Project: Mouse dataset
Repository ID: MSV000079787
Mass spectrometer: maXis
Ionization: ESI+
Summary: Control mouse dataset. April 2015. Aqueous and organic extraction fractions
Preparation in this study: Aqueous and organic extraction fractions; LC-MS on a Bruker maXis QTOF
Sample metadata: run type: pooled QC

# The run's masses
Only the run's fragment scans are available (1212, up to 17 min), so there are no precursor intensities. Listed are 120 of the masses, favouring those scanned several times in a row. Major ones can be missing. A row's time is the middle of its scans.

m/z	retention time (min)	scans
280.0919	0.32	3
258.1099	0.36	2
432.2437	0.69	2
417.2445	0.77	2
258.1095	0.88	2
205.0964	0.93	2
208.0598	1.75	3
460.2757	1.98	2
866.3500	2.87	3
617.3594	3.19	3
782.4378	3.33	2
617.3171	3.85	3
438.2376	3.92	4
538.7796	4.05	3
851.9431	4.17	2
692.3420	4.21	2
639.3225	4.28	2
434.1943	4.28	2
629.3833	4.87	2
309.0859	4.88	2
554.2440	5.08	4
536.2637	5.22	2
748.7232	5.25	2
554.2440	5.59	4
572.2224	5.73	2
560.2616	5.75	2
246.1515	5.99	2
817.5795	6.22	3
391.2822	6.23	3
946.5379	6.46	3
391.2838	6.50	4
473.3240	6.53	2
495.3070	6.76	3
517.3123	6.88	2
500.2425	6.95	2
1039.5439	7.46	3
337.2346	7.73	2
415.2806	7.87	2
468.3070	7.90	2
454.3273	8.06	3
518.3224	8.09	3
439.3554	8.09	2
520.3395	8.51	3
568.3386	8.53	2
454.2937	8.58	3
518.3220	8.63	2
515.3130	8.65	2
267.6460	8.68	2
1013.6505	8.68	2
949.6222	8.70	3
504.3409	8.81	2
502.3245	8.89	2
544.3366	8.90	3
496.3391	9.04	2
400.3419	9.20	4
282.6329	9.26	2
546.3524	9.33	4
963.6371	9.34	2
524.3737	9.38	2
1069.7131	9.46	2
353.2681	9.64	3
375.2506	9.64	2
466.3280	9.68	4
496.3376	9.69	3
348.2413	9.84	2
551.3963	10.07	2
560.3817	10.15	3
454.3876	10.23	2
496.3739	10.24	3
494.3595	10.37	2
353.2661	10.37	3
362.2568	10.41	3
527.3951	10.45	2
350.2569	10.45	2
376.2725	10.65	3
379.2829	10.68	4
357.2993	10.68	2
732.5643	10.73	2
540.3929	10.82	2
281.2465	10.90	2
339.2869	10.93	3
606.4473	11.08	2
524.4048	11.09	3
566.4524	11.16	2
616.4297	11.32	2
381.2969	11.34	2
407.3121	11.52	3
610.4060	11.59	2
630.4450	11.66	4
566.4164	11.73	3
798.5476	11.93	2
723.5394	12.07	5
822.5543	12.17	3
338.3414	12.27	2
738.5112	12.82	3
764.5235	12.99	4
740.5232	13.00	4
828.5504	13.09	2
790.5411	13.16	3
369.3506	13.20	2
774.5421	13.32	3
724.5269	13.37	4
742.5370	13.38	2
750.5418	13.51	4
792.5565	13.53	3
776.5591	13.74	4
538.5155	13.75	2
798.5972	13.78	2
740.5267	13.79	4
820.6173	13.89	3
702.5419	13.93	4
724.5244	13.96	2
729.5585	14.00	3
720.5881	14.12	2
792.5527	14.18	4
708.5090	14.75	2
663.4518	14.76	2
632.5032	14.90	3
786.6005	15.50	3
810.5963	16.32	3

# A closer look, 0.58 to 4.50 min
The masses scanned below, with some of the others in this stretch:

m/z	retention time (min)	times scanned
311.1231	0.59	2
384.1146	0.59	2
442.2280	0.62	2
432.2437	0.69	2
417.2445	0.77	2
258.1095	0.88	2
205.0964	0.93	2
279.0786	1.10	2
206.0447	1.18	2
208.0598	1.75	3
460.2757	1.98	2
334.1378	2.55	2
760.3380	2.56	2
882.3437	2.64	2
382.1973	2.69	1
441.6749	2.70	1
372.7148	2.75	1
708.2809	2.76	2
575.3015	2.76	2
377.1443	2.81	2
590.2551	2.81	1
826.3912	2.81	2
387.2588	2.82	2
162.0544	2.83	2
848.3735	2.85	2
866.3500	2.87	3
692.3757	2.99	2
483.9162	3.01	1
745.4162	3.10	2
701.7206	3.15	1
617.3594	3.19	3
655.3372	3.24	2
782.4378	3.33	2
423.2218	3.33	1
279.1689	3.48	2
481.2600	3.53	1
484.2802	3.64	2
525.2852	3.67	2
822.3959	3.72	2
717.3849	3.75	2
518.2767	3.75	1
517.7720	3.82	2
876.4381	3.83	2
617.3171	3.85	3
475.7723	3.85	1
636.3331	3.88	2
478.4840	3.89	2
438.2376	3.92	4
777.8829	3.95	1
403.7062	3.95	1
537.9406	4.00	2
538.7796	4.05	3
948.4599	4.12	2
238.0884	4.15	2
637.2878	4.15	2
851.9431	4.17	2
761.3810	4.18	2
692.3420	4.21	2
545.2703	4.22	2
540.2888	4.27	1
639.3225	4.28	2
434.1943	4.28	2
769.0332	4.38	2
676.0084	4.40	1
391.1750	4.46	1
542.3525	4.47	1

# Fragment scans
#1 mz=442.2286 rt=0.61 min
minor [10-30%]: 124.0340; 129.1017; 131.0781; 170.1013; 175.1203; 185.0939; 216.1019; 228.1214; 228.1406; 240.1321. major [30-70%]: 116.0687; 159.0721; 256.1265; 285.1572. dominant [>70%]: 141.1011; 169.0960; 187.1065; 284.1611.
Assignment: Ion C19H32N5O7+, likely [M+H]+ of C19H31N5O7; structure open. Likely class: Polypeptides. This scan alone may not settle the call.
Candidates for C19H31N5O7 [M+H]+, with the chance of each:
CC(N)C(=O)NC(CO)C(=O)N1CCCC1C(=O)NC(C)C(=O)N1CCCC1C(=O)O (in silico) (9%)
CC(NC(=O)C1CCCN1C(=O)C(C)NC(=O)C(N)CO)C(=O)N1CCCC1C(=O)O (in silico) (5%)
none of these (86%)
Peak assignments:
129.1017: C6H13N2O+
141.1011: C7H13N2O+
169.0960: C8H13N2O2+
185.0939: C11H11N3+•
187.1065: C8H15N2O3+
216.1019: C13H14NO2+
228.1214: C11H18NO4+
240.1321: C11H18N3O3+
256.1265: C11H18N3O4+ (C8H14N2O3 lost)
285.1572: C17H21N2O2+

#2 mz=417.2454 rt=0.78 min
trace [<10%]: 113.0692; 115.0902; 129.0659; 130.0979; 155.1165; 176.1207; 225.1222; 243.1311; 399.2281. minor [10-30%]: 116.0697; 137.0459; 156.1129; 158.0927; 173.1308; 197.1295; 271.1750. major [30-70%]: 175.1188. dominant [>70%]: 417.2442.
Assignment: Ion C17H33N6O6+, likely [M+H]+ of C17H32N6O6; structure open. Likely class: Polypeptides. This scan alone may not settle the call.
Peak assignments:
116.0697: C5H10NO2+
129.0659: C5H9N2O2+
130.0979: C5H12N3O+
137.0459: C5H5N4O+
155.1165: C8H15N2O+
156.1129: C7H14N3O+
158.0927: C6H12N3O2+
173.1308: C13H17+
175.1188: C6H15N4O2+
225.1222: C11H17N2O3+ (C6H16N4O3 lost)
243.1311: C9H17N5O3+•
271.1750: C12H23N4O3+ (C5H10N2O3 lost)
417.2442: precursor

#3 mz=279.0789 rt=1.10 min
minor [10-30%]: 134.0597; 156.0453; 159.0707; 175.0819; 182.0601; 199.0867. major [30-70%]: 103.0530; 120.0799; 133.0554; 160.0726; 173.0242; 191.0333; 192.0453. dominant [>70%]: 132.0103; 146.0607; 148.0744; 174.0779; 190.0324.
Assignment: Tentatively O=C(O)C1CSC(Cc2c[nH]c3ccc(O)cc23)N1 or a related isomer (C13H14N2O3S, [M+H]+). Likely class: Carboxylic acids and derivatives.
Candidates for C13H14N2O3S [M+H]+, with the chance of each:
O=C(O)C1CSC(Cc2c[nH]c3ccc(O)cc23)N1 (40%)
COc1ccc2[nH]cc(C3NC(C(=O)O)CS3)c2c1 (3%)
none of these (57%)
Peak assignments:
103.0530: C8H7+ (C5H8N2O3S lost)
120.0799: C8H10N+ (C5H5NO3S lost)
132.0103: C4H6NO2S+ (C9H9NO lost)
134.0597: C8H8NO+ (C5H7NO2S lost)
146.0607: C9H8NO+ (C4H7NO2S lost)
148.0744: C9H10NO+ (C4H5NO2S lost)
174.0779: C10H10N2O+•
182.0601: C12H8NO+
190.0324: C10H8NOS+ (C3H7NO2 lost)
199.0867: C12H11N2O+ (CH4O2S lost)

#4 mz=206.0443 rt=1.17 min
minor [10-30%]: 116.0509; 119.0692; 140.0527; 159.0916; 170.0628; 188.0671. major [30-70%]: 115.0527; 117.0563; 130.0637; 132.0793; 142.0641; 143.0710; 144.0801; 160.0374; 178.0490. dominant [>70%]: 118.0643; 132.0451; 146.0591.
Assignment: Ion C10H8NO4+, likely [M+H]+ of C10H7NO4; structure open.

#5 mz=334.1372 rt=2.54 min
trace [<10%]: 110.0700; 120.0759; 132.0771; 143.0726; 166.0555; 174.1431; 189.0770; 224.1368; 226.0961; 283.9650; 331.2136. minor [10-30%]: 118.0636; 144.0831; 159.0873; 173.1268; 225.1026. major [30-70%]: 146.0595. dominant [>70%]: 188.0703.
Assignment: Likely Golotimod, NC(CCC(=O)NC(Cc1c[nH]c2ccccc12)C(=O)O)C(=O)O or a close isomer (C16H19N3O5, [M+H]+). Likely class: Carboxylic acids and derivatives.
Candidates for C16H19N3O5 [M+H]+, with the chance of each:
Golotimod, NC(CCC(=O)NC(Cc1c[nH]c2ccccc12)C(=O)O)C(=O)O (11%)
O=C(CCCC(=O)NC(Cc1c[nH]c2ccccc12)C(=O)O)NO (7%)
none of these (82%)
Peak assignments:
110.0700: C5H8N3+
118.0636: C8H8N+
120.0759: C3H10N3O2+
132.0771: C4H10N3O2+
146.0595: C9H8NO+ (C7H12N2O4 lost)
188.0703: C11H10NO2+ (C5H10N2O3 lost)
225.1026: C14H13N2O+ (C2H7NO4 lost)
226.0961: C13H12N3O+ (C3H8O4 lost)

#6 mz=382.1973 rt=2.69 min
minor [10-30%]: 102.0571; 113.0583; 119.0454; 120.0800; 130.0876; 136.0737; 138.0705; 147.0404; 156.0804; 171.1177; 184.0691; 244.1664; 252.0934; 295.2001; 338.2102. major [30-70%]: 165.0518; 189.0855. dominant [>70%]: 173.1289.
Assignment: Ion C18H28N3O6+, likely [M+H]+ of C18H27N3O6; structure open. This scan alone may not settle the call.
Candidates for C18H27N3O6 [M+H]+, with the chance of each:
Ser-Leu-Tyr, CC(C)CC(NC(=O)C(N)CO)C(=O)NC(Cc1ccc(O)cc1)C(=O)O (12%)
CC(C)CC(NC(=O)C(O)CN)C(=O)NC(Cc1ccc(O)cc1)C(=O)O (6%)
Ser-Ile-Tyr, CCC(C)C(NC(=O)C(N)CO)C(=O)NC(Cc1ccc(O)cc1)C(=O)O (6%)
Leu-Ser-Tyr, CC(C)CC(N)C(=O)NC(CO)C(=O)NC(Cc1ccc(O)cc1)C(=O)O (6%)
Thr-Val-Tyr, CC(C)C(NC(=O)C(N)C(C)O)C(=O)NC(Cc1ccc(O)cc1)C(=O)O (5%)
none of these (65%)
Peak assignments:
119.0454: C3H7N2O3+
120.0800: C8H10N+
147.0404: C4H7N2O4+
156.0804: C11H10N+
165.0518: C7H7N3O2+•
173.1289: C8H17N2O2+
189.0855: C7H13N2O4+ (C11H15NO2 lost)
295.2001: C16H27N2O3+ (C2HNO3 lost)

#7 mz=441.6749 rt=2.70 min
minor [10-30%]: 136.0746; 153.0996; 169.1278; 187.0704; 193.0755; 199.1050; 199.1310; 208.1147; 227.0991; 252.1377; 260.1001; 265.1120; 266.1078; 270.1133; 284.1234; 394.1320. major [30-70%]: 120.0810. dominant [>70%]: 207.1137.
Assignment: By mass alone: 120.0810 C8H10N+. Possible markers: 120.0810 (phenylalanine immonium).

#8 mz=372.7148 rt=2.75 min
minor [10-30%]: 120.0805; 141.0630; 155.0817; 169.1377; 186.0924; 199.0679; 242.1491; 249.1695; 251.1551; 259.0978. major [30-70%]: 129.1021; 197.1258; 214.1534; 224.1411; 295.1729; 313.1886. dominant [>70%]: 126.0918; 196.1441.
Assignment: By mass alone: 126.0918 C7H12NO+, 120.0805 C8H10N+. Possible markers: 120.0805 (phenylalanine immonium).

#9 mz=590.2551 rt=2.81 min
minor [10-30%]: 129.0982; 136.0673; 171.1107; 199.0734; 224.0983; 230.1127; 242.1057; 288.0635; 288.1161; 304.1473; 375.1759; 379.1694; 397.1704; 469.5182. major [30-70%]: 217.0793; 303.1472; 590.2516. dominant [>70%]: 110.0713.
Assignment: Ion C26H36N7O9+, likely [M+H]+ of C26H35N7O9; structure open. Likely class: Polypeptides. This scan alone may not settle the call.
Candidates for C26H35N7O9 [M+H]+, with the chance of each:
CC(NC(=O)C(CO)NC(=O)C(N)CCC(=O)O)C(=O)NC(Cc1cnc[nH]1)C(=O)NC(Cc1ccccc1)C(=O)O (in silico) (17%)
none of these (83%)
Peak assignments:
110.0713: C5H8N3+
217.0793: C6H11N5O4+•
224.0983: C5H14N5O5+
242.1057: C14H14N2O2+•
303.1472: C20H19N2O+
397.1704: C17H25N4O7+ (C9H11N3O2 lost)
590.2516: precursor

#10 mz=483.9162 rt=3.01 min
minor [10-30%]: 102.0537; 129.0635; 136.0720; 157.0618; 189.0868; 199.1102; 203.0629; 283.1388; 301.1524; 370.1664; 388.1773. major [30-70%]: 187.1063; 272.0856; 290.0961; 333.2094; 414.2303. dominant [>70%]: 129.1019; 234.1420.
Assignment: By mass alone: 102.0537 C4H8NO2+.

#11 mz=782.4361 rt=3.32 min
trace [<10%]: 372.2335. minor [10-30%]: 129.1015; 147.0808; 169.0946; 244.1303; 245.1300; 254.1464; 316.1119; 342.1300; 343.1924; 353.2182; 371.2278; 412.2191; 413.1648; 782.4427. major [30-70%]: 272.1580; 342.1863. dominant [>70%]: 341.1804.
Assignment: Not annotated.

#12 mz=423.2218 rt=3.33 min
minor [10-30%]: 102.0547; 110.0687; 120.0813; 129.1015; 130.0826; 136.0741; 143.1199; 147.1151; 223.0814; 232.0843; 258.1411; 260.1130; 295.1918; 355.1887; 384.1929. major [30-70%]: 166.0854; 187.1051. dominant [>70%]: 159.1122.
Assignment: Ion formula probably C20H31N4O6+.
Candidates for C20H30N4O6 [M+H]+, with the chance of each:
CCC(NC(=O)C(N)C(C)O)C(=O)NC(C)C(=O)NC(Cc1ccccc1)C(=O)O (in silico) (6%)
CC(NC(=O)C(NC(=O)C(N)CO)C(C)C)C(=O)NC(Cc1ccccc1)C(=O)O (in silico) (4%)
none of these (90%)
Peak assignments:
102.0547: C4H8NO2+
120.0813: C8H10N+
129.1015: C6H13N2O+
159.1122: C7H15N2O2+
166.0854: C9H12NO2+
223.0814: C9H11N4O3+
232.0843: C12H12N2O3+•
260.1130: C11H18NO6+ (C9H13N3 lost)
295.1918: C18H23N4+

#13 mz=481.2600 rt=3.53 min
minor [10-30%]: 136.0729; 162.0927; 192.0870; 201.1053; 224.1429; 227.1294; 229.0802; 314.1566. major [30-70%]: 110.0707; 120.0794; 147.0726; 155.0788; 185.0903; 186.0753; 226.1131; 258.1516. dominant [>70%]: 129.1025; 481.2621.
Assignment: By mass alone: 129.1025 C6H13N2O+.

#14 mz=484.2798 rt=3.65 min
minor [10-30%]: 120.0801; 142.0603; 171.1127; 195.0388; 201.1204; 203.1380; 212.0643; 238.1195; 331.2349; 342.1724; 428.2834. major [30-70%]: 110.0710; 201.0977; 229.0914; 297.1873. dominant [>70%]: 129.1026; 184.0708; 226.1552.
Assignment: By mass alone: 129.1026 C6H13N2O+, 120.0801 C8H10N+. Possible markers: 120.0801 (phenylalanine immonium).

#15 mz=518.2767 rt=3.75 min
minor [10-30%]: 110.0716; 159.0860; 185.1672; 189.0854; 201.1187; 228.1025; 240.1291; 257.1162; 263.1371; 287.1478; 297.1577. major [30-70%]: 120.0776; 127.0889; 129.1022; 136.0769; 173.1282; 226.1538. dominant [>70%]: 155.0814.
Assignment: Unassigned.

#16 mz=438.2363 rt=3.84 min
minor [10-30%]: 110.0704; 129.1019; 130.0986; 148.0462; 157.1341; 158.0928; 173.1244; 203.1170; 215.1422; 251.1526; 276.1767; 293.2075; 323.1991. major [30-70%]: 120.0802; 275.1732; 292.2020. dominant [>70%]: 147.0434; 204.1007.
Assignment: [M+H]+ of C25H31N3O4; best candidate, uncertain: Dicoumaroyl Spermidine, O=C(C=Cc1ccc(O)cc1)NCCCCNCCCNC(=O)C=Cc1ccc(O)cc1.
Candidates for C25H31N3O4 [M+H]+, with the chance of each:
Dicoumaroyl Spermidine, O=C(C=Cc1ccc(O)cc1)NCCCCNCCCNC(=O)C=Cc1ccc(O)cc1 (55%)
NCCCNCCCCN(C(=O)C=Cc1ccc(O)cc1)C(=O)C=Cc1ccc(O)cc1 (6%)
NCCCCNCCCN(C(=O)C=Cc1ccc(O)cc1)C(=O)C=Cc1ccc(O)cc1 (4%)
O=C1CC(c2ccc(O)cc2)NCCCN(C(=O)C=Cc2ccc(O)cc2)CCCCN1 (4%)
none of these (31%)
Peak assignments:
110.0704: C5H8N3+
120.0802: C8H10N+
129.1019: C6H13N2O+
147.0434: C9H7O2+
157.1341: C8H17N2O+
158.0928: C6H12N3O2+
203.1170: C12H15N2O+
204.1007: C12H14NO2+
215.1422: C15H19O+
251.1526: C17H19N2+ (C8H13NO4 lost)
275.1732: C16H23N2O2+ (C9H9NO2 lost)
292.2020: C16H26N3O2+ (C9H6O2 lost)
323.1991: C22H27O2+ (C3H5N3O2 lost)

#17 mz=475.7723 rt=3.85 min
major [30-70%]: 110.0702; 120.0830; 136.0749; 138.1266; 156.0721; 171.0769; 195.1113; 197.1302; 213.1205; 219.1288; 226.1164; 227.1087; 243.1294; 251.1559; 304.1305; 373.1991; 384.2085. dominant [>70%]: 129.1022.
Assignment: Not annotated.

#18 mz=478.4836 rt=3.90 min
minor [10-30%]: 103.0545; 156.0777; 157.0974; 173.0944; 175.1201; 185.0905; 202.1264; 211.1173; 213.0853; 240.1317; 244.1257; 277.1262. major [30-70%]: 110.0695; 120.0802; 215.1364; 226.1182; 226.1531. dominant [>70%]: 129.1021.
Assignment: By mass alone: 120.0802 C8H10N+, 103.0545 C8H7+. Possible markers: 120.0802 (phenylalanine immonium).

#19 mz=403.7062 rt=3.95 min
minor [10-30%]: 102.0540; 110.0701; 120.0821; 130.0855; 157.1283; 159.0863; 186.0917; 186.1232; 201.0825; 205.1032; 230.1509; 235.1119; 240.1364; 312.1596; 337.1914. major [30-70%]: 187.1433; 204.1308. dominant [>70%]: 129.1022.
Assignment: By mass alone: 102.0540 C4H8NO2+.

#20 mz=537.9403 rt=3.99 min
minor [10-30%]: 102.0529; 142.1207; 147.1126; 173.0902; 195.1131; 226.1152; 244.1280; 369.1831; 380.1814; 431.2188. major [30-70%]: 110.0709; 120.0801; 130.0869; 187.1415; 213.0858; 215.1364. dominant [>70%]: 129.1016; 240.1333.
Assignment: By mass alone: 130.0869 C6H12NO2+, 120.0801 C8H10N+. Possible markers: 120.0801 (phenylalanine immonium).

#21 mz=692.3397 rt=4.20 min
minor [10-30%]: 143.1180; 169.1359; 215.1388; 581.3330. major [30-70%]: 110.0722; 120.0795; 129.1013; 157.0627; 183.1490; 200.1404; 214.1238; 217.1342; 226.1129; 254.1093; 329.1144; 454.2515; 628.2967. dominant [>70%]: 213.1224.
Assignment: By mass alone: 143.1180 C7H15N2O+.

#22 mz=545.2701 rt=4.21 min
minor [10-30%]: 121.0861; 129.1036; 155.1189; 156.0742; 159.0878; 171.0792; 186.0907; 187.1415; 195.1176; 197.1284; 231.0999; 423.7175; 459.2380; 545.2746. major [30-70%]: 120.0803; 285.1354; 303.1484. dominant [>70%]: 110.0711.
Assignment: By mass alone: 121.0861 C5H13O3+, 120.0803 C8H10N+. Possible markers: 120.0803 (phenylalanine immonium).

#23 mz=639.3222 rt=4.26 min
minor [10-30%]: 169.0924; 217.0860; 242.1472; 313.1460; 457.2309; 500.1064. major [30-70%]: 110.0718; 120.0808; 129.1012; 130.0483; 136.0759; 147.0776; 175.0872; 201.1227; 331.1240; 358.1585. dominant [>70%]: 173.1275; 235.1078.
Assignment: By mass alone: 136.0759 C8H10NO+, 120.0808 C8H10N+. Possible markers: 136.0759 (tyrosine immonium), 120.0808 (phenylalanine immonium).

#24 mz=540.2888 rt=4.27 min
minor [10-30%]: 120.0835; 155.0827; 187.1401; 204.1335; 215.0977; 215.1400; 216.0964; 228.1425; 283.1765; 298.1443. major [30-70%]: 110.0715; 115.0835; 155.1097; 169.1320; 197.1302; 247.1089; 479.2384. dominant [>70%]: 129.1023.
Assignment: By mass alone: 129.1023 C6H13N2O+.

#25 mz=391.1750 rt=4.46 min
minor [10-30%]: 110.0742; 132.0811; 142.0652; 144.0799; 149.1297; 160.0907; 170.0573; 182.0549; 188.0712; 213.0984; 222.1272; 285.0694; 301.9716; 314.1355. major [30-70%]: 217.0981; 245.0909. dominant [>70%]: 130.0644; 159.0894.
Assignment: Likely H-trp-trp-oh, NC(Cc1c[nH]c2ccccc12)C(=O)NC(Cc1c[nH]c2ccccc12)C(=O)O or a close isomer (C22H22N4O3, [M+H]+).
Peak assignments:
130.0644: C9H8N+
132.0811: C9H10N+
142.0652: C10H8N+
144.0799: C10H10N+
170.0573: C9H6N4+•
182.0549: C7H8N3O3+
188.0712: C11H10NO2+
213.0984: C8H13N4O3+ (C14H10 lost)
222.1272: C16H16N+ (C6H7N3O3 lost)
245.0909: C13H13N2O3+ (C9H10N2 lost)
314.1355: C16H18N4O3+•

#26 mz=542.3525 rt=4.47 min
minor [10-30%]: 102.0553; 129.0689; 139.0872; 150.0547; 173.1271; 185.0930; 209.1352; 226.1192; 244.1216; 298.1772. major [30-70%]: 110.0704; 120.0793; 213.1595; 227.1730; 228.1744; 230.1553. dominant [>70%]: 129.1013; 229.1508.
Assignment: By mass alone: 139.0872 C7H11N2O+, 129.0689 C10H9+, 110.0704 C5H8N3+, 102.0553 C4H8NO2+. Possible markers: 110.0704 (histidine immonium).

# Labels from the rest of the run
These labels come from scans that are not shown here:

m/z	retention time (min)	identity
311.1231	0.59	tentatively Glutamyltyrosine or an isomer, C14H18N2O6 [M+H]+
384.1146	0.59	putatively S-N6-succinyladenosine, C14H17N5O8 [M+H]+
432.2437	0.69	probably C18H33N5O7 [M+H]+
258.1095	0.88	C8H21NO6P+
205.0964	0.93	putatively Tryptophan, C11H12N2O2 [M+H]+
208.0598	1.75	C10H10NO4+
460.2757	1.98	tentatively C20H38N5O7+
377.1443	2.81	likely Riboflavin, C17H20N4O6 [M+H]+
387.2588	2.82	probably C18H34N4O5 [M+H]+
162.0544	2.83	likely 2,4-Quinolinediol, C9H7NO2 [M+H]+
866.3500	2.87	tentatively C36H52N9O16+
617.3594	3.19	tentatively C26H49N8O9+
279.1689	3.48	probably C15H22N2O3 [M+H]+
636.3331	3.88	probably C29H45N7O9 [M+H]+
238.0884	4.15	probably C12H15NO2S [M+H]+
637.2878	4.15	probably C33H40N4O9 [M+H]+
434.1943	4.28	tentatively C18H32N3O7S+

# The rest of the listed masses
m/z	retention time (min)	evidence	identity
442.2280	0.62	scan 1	probably C19H31N5O7 [M+H]+
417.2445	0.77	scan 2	probably C17H32N6O6 [M+H]+
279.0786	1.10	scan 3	tentatively O=C(O)C1CSC(Cc2c[nH]c3ccc(O)cc23)N1 or an isomer, C13H14N2O3S [M+H]+
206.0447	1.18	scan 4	probably C10H7NO4 [M+H]+
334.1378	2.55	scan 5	likely Golotimod or an isomer, C16H19N3O5 [M+H]+
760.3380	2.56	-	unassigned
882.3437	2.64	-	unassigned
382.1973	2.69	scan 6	probably C18H27N3O6 [M+H]+
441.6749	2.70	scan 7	unassigned
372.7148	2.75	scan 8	unassigned
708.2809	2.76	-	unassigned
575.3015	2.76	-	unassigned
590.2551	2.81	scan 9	probably C26H35N7O9 [M+H]+
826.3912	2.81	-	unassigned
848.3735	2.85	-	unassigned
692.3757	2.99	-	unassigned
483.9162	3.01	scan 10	unassigned
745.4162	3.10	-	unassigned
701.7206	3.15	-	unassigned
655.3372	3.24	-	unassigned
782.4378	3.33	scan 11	unassigned
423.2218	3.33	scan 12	tentatively C20H31N4O6+
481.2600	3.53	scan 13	unassigned
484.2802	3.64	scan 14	unassigned
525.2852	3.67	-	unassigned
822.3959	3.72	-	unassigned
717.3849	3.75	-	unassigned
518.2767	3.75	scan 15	unassigned
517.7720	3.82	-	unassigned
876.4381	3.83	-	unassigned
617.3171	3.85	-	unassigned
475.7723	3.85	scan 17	unassigned
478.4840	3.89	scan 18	unassigned
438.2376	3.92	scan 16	tentatively Dicoumaroyl Spermidine, C25H31N3O4 [M+H]+
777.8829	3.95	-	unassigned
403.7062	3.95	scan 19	unassigned
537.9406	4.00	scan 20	unassigned
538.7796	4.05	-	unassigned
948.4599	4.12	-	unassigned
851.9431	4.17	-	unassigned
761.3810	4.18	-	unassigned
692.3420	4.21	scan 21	unassigned
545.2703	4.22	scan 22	unassigned
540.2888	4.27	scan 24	unassigned
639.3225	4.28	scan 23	unassigned
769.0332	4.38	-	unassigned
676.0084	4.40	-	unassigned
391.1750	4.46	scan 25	likely H-trp-trp-oh or an isomer, C22H22N4O3 [M+H]+
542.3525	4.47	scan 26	unassigned